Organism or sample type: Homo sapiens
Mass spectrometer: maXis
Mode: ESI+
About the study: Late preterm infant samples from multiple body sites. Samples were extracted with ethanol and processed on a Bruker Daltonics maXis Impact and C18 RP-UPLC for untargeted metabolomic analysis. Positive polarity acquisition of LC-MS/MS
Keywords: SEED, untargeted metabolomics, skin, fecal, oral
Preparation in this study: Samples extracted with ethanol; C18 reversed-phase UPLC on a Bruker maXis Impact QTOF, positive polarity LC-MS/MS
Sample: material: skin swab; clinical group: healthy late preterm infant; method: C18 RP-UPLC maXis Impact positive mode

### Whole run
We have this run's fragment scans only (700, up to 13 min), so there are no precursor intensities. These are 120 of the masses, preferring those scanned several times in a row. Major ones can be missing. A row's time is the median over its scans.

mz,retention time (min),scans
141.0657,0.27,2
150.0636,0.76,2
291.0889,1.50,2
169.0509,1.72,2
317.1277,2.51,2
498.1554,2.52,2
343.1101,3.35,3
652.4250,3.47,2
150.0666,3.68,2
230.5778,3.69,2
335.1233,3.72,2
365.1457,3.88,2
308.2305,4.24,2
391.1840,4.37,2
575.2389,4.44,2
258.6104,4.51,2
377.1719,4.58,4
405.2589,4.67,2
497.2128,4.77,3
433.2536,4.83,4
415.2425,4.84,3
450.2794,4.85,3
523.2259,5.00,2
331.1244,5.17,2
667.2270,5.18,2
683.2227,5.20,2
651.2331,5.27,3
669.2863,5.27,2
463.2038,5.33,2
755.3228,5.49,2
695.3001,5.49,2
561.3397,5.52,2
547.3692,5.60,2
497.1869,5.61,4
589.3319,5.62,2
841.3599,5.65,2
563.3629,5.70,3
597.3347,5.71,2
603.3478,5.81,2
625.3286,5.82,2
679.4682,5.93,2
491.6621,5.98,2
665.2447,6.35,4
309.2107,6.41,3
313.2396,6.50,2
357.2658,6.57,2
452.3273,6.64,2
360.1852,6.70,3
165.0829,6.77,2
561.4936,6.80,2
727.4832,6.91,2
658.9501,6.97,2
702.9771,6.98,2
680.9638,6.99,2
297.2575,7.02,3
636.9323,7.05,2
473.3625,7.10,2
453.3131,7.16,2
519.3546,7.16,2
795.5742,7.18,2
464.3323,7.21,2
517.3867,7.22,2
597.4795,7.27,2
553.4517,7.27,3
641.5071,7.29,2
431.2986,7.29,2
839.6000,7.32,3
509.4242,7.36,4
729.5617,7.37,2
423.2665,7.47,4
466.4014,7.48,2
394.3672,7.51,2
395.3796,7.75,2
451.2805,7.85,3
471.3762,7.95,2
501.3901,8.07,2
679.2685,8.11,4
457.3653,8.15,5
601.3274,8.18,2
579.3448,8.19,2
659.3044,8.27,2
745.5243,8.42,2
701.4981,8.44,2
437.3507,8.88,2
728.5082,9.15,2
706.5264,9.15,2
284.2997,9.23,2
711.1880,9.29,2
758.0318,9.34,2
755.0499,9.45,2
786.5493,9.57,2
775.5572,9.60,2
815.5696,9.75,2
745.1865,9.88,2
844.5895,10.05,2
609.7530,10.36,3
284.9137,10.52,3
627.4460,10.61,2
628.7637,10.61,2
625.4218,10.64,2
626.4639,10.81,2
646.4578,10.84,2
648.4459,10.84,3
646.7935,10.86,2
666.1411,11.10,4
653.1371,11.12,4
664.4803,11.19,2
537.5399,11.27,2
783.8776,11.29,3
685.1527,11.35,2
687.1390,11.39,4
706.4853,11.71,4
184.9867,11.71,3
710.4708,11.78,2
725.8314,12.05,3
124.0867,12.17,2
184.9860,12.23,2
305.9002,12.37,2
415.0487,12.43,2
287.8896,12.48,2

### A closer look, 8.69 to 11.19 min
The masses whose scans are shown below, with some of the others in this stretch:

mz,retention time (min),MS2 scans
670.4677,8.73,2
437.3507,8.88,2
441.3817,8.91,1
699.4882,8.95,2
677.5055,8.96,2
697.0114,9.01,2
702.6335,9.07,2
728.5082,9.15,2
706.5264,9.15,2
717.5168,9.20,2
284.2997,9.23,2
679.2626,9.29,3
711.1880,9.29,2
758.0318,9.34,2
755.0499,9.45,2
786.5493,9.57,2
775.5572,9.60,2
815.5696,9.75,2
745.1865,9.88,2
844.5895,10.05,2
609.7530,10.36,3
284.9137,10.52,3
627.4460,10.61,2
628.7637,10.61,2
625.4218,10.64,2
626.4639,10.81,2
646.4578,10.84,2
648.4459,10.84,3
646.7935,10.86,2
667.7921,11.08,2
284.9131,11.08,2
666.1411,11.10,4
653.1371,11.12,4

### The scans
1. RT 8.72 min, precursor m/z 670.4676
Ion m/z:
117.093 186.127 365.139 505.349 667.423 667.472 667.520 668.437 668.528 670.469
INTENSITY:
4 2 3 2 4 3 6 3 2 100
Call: Ion formula probably C38H65NNaO7+. This ion alone may not settle the call.

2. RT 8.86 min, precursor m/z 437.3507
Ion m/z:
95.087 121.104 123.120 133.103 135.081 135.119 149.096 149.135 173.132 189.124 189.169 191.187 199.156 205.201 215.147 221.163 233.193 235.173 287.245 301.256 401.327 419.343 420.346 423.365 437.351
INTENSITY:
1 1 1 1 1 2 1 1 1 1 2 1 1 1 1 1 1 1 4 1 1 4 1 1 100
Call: Neutral losses: H2O to 419.343, 2 H2O to 401.327. Fragments with one fitting formula: 135.119 C10H15+, 95.087 C7H11+. Tentative formulas, best first: C24H45N4O3+, score 0.14. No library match.

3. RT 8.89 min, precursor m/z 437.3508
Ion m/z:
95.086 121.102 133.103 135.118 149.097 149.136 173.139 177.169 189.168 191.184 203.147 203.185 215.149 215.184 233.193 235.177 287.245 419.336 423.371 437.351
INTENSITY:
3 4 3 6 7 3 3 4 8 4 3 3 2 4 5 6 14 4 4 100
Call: Fragments with one fitting formula: 135.118 C10H15+, 121.102 C9H13+. No formula scored well. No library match.

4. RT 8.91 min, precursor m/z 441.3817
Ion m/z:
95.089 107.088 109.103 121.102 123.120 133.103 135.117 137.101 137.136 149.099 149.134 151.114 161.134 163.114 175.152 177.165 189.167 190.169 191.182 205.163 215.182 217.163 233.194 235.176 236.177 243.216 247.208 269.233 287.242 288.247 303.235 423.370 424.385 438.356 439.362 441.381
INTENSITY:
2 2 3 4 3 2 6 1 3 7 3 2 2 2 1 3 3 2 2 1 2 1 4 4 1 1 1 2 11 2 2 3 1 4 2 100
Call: Neutral losses: H2O to 423.370. Fragments with one fitting formula: 149.134 C11H17+, 121.102 C9H13+, 109.103 C8H13+, 107.088 C8H11+. No formula scored well. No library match.

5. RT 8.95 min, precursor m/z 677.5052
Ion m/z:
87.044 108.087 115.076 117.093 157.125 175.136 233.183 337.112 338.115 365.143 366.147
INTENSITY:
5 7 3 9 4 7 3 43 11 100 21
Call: Ion formula probably C37H70N2NaO7+. A better scan would help confirm this.

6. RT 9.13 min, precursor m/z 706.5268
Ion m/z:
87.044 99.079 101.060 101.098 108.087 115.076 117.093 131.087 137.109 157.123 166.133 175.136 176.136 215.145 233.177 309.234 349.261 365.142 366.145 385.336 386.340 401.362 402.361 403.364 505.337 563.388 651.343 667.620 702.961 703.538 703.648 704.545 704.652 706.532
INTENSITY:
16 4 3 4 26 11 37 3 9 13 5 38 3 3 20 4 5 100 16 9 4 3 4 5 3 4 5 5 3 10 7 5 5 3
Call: Ion formula probably C41H73NO6P+. This ion alone may not settle the call.

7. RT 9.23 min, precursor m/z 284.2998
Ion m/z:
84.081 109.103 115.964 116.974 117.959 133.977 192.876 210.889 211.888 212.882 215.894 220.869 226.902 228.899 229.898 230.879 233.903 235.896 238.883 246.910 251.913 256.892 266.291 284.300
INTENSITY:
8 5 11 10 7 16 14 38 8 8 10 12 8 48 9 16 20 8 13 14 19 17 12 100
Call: Reads as inorganic or metal-containing ion.

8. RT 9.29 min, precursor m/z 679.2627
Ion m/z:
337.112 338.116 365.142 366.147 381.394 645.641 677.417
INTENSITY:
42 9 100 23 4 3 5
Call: Tentative formulas, best first: C33H43O15+, score 0.23. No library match.

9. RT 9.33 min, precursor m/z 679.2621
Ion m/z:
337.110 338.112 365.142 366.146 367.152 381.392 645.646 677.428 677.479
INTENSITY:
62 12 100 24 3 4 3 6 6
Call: Tentative formulas, best first: C33H43O15+, score 0.26. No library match.

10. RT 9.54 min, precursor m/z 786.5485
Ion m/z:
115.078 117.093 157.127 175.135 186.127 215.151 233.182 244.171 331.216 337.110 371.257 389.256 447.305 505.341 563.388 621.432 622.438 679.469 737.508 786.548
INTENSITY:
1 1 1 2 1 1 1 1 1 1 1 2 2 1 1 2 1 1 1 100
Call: A weak lead: PC O-36:6, C44H78NO7P, [M+Na]+. This ion alone may not settle the call.
Peak formulas, by exact mass: 786.548 precursor; 244.171 C16H22NO+; 117.093 C6H13O2+

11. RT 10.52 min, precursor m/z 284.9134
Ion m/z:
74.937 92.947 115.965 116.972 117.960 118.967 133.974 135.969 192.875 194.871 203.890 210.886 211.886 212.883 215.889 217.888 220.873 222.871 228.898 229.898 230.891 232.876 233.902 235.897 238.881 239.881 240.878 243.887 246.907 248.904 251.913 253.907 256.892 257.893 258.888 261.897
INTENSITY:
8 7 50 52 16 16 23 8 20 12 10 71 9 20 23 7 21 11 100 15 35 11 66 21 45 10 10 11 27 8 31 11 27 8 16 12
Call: Reads as inorganic or metal-containing ion.

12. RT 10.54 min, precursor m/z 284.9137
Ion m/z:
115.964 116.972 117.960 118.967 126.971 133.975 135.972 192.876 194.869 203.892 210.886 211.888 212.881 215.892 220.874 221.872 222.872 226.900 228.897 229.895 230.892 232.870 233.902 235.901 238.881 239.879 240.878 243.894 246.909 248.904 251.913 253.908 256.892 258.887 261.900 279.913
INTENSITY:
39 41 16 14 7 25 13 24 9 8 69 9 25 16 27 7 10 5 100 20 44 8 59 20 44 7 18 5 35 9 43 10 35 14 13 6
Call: Reads as inorganic or metal-containing ion.

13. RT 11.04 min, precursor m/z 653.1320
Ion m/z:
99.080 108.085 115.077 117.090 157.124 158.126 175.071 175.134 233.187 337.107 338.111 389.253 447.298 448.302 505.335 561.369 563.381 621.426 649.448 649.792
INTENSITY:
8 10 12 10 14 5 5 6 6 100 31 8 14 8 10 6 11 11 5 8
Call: Fragments with one fitting formula: 157.124 C9H17O2+, 115.077 C6H11O2+. No formula scored well. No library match.

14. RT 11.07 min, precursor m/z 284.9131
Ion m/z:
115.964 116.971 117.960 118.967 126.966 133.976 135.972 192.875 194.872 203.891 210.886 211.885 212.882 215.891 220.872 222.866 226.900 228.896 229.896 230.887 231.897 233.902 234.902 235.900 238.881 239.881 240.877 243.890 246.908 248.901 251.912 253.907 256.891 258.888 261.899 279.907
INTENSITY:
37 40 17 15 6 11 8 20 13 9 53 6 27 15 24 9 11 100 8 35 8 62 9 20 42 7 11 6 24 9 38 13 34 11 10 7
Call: Reads as inorganic or metal-containing ion.

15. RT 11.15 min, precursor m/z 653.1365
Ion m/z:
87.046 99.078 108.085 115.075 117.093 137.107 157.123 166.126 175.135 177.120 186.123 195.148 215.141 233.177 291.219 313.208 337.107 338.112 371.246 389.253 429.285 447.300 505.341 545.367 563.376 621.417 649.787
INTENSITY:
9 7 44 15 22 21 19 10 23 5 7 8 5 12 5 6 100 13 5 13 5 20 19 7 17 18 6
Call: Fragments with one fitting formula: 117.093 C6H13O2+, 87.046 C4H7O2+. No formula scored well. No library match.

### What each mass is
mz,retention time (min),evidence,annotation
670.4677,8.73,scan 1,tentatively C38H65NNaO7+
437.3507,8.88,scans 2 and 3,unknown
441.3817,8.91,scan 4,unknown
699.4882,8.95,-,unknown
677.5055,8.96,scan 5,tentatively C37H70N2NaO7+
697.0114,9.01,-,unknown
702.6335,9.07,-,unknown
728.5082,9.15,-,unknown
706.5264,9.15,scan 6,tentatively C41H73NO6P+
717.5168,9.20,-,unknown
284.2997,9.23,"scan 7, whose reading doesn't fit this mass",unknown
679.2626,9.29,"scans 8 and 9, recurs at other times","unknown (perhaps background, or a peak's tail)"
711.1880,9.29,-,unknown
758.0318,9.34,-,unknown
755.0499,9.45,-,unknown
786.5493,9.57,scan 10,"tentatively PC O-36:6, C44H78NO7P [M+Na]+"
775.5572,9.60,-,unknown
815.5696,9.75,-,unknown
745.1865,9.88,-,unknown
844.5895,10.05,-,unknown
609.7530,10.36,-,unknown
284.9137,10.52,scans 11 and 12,probably an inorganic or metal-containing ion
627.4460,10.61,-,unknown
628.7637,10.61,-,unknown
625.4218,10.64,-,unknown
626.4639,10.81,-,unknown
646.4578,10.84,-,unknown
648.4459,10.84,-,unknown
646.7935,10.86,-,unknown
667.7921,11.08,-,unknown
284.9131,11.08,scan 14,probably an inorganic or metal-containing ion
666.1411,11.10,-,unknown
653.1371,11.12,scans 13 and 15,unknown